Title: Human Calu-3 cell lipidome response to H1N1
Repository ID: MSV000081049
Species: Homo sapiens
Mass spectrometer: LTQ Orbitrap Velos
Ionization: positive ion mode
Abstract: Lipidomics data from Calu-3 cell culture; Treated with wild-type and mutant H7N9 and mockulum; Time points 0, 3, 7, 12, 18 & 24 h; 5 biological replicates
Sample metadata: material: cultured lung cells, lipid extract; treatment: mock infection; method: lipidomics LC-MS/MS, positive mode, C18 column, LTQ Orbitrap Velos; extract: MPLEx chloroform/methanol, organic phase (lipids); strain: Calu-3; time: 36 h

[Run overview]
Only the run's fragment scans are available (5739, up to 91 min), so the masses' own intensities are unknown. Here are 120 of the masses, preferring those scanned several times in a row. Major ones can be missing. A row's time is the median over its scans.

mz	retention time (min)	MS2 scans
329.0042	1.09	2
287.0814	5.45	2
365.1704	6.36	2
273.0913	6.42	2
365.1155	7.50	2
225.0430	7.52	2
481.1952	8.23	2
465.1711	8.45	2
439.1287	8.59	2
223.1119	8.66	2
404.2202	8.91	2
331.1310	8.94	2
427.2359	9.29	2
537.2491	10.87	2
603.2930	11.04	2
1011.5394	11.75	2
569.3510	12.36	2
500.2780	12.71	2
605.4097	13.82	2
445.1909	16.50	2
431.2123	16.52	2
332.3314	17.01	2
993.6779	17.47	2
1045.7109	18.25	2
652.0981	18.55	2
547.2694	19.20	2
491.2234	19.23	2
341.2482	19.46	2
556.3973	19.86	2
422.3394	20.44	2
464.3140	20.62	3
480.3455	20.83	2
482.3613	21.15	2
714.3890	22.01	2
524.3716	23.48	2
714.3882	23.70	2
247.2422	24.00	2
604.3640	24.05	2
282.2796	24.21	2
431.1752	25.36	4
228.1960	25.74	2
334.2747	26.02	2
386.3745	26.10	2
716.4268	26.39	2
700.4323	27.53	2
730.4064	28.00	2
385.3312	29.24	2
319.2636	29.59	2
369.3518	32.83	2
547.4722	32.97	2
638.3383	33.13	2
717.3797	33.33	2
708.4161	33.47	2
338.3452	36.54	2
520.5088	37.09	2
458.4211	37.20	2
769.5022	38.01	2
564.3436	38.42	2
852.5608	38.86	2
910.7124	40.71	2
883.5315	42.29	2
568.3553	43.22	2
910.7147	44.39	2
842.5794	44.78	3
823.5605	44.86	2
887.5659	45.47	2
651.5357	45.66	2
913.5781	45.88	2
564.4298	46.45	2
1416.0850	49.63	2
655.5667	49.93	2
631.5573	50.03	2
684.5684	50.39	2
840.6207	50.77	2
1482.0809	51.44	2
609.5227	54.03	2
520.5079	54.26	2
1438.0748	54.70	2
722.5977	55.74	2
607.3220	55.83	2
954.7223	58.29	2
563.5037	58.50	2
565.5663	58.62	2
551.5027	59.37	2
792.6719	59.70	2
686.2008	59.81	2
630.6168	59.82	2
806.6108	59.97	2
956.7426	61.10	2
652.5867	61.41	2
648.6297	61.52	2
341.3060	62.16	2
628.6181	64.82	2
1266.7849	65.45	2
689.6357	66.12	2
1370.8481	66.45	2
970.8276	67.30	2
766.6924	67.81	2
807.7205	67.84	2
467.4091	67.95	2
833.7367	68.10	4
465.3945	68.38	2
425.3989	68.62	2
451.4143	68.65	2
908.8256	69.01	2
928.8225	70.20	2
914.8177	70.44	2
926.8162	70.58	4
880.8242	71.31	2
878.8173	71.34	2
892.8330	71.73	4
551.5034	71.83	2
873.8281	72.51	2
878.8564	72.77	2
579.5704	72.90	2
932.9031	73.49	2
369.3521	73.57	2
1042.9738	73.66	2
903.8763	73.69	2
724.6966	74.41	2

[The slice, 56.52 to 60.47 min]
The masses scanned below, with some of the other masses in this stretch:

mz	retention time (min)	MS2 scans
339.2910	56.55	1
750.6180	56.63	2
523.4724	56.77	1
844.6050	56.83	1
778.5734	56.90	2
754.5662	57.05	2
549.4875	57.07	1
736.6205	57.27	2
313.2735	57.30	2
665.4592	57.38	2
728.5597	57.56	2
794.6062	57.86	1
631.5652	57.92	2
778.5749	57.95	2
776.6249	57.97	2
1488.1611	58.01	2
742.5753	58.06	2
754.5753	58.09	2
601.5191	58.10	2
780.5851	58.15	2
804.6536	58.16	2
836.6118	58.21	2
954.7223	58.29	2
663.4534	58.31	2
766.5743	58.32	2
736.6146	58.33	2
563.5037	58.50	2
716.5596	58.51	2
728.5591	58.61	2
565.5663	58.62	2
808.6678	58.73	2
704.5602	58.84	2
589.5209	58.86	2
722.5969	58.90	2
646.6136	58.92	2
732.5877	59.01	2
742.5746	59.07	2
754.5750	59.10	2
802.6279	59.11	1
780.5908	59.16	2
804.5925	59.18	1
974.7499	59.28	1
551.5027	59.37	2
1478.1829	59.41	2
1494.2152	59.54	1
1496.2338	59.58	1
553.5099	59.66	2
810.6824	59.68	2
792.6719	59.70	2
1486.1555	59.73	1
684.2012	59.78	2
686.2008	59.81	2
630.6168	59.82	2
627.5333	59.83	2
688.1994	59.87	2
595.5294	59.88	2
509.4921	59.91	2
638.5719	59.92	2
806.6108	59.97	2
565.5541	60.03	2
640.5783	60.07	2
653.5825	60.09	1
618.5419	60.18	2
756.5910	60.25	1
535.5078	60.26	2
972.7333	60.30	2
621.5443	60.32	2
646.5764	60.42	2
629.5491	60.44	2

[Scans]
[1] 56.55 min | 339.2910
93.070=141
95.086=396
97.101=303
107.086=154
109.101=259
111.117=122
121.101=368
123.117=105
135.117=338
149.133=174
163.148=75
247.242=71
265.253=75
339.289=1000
The ion is C21H39O3+.

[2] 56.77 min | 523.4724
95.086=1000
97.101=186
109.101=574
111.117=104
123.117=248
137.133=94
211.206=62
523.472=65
The ion is C33H63O4+. Class: Glycerolipids.

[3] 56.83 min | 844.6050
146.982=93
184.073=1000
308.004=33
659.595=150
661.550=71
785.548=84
Ion formula probably C46H87NO10P+.

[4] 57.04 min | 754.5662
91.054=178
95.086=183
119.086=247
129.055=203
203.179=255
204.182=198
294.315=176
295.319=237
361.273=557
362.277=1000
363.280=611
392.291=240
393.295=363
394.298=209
Fragments with one fitting formula: 129.055 C6H9O3+, 119.086 C9H11+, 95.086 C7H11+, 91.054 C7H7+. Often a marker: 91.054 (benzyl or tropylium); isomers are possible.

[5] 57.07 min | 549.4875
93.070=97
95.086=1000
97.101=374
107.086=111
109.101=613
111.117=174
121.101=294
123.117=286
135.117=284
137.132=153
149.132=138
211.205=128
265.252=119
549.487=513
Fragments: 121.101 C9H13+, 109.101 C8H13+, 97.101 C7H13+, 95.086 C7H11+. Likely formula C35H66O5 ([M+H-H2O]+, ion C35H65O4+).

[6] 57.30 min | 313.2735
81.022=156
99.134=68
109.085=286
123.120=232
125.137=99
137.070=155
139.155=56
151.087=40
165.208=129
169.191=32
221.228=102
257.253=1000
Ion formula probably C19H37O3+. This scan alone may not settle the call. Some main peaks are unassigned, so the spectrum may be mixed.

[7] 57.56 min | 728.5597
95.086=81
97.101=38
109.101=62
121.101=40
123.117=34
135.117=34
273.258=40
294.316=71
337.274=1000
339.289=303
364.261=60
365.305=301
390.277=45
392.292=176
Fragments: 365.305 C23H41O3+, 339.289 C21H39O3+, 337.274 C21H37O3+. Likely formula C41H78NO7P ([M+H]+, ion C41H79NO7P+).

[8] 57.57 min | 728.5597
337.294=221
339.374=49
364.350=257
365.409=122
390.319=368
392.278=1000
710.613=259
The ion is C41H79NO7P+. This scan alone may not settle the call.

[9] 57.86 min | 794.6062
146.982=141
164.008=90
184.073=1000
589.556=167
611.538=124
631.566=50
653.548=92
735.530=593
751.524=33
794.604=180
Assigned product ions: 735.530 C43H76O7P+, 589.556 C39H73O3+, 184.073 C5H15NO4P+. [M+H]+ of PC O-38:5, C46H84NO7P.

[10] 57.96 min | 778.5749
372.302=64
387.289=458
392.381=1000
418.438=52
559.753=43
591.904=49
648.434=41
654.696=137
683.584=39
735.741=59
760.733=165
Ion formula probably C45H81NO7P+. Some main peaks are unassigned, so the spectrum may be mixed.

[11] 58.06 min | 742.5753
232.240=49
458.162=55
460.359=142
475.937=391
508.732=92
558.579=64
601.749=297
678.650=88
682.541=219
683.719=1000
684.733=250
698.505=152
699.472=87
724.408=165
The ion is C42H81NO7P+. This scan alone may not settle the call.

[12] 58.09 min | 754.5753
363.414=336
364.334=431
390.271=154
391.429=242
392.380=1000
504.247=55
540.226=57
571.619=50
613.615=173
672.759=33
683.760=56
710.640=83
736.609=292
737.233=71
The ion is C43H81NO7P+. This scan alone may not settle the call. Some main peaks are unassigned, so the spectrum may be mixed.

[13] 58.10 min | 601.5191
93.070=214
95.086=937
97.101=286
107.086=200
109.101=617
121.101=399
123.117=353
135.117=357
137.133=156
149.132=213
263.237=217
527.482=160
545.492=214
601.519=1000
Fragments: 109.101 C8H13+, 95.086 C7H11+. Likely formula C39H70O5 ([M+H-H2O]+, ion C39H69O4+).

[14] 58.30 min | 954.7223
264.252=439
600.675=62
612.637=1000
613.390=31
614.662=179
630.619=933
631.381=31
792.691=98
Precursor loses C12H20O10 to 630.619. The ion is C54H100NO12+. This scan alone may not settle the call.

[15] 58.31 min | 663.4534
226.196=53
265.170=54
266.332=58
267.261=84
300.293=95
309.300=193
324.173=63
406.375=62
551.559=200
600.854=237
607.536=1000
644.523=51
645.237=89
The ion is C42H64O4P+. This scan alone may not settle the call.

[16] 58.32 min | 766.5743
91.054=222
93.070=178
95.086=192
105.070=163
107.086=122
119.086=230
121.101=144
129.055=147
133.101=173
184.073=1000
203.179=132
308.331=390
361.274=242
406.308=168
The ion is C44H81NO7P+.

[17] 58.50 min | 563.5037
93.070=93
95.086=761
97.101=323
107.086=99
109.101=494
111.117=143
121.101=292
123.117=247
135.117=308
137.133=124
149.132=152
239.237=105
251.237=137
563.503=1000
The ion is C36H67O4+.

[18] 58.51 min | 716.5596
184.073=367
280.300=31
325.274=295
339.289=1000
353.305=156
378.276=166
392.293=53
Likely formula C40H78NO7P ([M+H]+, ion C40H79NO7P+).

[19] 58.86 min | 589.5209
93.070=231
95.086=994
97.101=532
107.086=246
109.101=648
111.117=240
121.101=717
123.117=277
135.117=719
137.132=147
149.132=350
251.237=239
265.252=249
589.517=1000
Peaks explained: 135.117 C10H15+, 121.101 C9H13+, 95.086 C7H11+. Likely formula C38H70O5 ([M+H-H2O]+, ion C38H69O4+).

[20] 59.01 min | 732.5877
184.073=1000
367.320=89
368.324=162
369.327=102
Level 3: PC O-33:1 | C41H82NO7P | [M+H]+.

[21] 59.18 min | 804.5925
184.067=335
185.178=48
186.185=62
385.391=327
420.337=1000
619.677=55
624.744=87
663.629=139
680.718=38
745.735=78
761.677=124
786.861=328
The ion is C47H83NO7P+. This scan alone may not settle the call.

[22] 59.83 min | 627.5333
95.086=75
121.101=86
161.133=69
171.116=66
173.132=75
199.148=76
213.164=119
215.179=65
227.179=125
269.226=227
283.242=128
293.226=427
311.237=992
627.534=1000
The ion is C41H71O4+.

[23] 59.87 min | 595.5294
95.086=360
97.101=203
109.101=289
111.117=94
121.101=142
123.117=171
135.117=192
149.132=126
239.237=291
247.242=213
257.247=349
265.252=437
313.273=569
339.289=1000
Assigned product ions: 339.289 C21H39O3+, 313.273 C19H37O3+, 265.252 C18H33O+, 95.086 C7H11+. Likely formula C37H70O5 ([M+H]+, ion C37H71O5+).

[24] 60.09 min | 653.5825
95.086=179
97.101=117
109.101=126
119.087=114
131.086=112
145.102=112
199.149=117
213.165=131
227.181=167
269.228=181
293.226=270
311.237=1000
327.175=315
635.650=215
Fragments with one fitting formula: 131.086 C10H11+, 109.101 C8H13+, 97.101 C7H13+, 95.086 C7H11+.

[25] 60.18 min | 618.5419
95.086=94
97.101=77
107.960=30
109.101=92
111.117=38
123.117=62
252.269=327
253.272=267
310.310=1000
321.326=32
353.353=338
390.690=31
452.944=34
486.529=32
Fragments with one fitting formula: 123.117 C9H15+, 109.101 C8H13+, 97.101 C7H13+, 95.086 C7H11+.

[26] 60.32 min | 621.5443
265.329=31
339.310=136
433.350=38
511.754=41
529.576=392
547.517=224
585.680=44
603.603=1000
The ion is C39H73O5+. This scan alone may not settle the call. Some main peaks are unassigned, so the spectrum may be mixed.

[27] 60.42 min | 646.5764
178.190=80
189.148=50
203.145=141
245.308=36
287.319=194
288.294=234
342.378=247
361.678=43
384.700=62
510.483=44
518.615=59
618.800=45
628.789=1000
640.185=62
Ion formula probably C41H76NO4+. This scan alone may not settle the call. Some main peaks are unassigned, so the spectrum may be mixed.

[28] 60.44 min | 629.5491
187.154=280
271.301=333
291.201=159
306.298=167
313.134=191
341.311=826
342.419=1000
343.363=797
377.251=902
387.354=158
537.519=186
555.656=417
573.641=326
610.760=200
The ion is C41H73O4+. This scan alone may not settle the call. Some main peaks are unassigned, so the spectrum may be mixed.

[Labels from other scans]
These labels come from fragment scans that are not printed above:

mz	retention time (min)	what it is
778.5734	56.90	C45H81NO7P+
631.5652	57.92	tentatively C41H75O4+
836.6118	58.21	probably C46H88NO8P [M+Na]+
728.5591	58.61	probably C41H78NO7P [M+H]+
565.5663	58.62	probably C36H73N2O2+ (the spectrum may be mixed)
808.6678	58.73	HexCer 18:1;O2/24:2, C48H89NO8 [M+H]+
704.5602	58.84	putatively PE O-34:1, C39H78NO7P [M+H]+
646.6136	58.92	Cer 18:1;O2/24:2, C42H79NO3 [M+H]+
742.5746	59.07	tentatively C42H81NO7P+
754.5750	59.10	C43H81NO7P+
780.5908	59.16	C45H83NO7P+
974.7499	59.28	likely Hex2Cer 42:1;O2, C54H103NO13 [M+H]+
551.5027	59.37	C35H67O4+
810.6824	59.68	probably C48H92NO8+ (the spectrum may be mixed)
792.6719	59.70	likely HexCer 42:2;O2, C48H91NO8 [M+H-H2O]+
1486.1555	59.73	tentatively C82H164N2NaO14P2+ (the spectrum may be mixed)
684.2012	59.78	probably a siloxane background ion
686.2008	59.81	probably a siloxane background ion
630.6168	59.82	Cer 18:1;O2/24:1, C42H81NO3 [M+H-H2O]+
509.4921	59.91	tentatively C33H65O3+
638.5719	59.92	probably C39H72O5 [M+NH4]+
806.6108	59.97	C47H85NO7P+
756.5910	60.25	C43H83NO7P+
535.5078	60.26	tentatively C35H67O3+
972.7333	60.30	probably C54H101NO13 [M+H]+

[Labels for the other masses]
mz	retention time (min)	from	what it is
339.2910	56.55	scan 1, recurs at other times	C21H39O3+ (perhaps background, or a peak's tail)
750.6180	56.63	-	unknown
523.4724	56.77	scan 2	C33H63O4+
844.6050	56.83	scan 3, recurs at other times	tentatively C46H87NO10P+ (perhaps background, or a peak's tail)
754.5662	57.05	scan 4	unknown
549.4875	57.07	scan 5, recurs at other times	probably C35H66O5 [M+H-H2O]+ (perhaps background, or a peak's tail)
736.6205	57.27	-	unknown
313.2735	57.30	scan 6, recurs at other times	tentatively C19H37O3+ (the spectrum may be mixed) (perhaps background, or a peak's tail)
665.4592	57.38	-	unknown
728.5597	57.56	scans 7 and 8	probably C41H78NO7P [M+H]+
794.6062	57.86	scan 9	PC O-38:5, C46H84NO7P [M+H]+
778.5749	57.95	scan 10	tentatively C45H81NO7P+ (the spectrum may be mixed)
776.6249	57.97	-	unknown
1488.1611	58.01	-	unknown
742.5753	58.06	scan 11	probably C42H81NO7P+
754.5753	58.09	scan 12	probably C43H81NO7P+ (the spectrum may be mixed)
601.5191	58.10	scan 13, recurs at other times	probably C39H70O5 [M+H-H2O]+ (perhaps background, or a peak's tail)
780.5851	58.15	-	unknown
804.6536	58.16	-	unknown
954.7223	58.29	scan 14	probably C54H100NO12+
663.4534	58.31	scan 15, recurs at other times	probably C42H64O4P+ (perhaps background, or a peak's tail)
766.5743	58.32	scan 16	C44H81NO7P+
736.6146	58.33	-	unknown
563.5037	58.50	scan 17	C36H67O4+
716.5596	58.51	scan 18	probably C40H78NO7P [M+H]+
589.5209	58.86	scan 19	probably C38H70O5 [M+H-H2O]+
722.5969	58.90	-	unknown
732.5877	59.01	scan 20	PC O-33:1, C41H82NO7P [M+H]+
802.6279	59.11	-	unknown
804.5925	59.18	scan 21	probably C47H83NO7P+
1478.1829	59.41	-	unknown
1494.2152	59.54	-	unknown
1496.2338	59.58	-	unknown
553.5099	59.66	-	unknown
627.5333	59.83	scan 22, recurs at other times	C41H71O4+ (perhaps background, or a peak's tail)
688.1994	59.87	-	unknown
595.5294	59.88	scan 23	probably C37H70O5 [M+H]+
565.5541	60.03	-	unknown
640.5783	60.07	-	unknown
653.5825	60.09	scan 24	unknown
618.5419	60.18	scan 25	unknown
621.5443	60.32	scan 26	probably C39H73O5+ (the spectrum may be mixed)
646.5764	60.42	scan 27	tentatively C41H76NO4+ (the spectrum may be mixed)
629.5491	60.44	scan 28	probably C41H73O4+ (the spectrum may be mixed)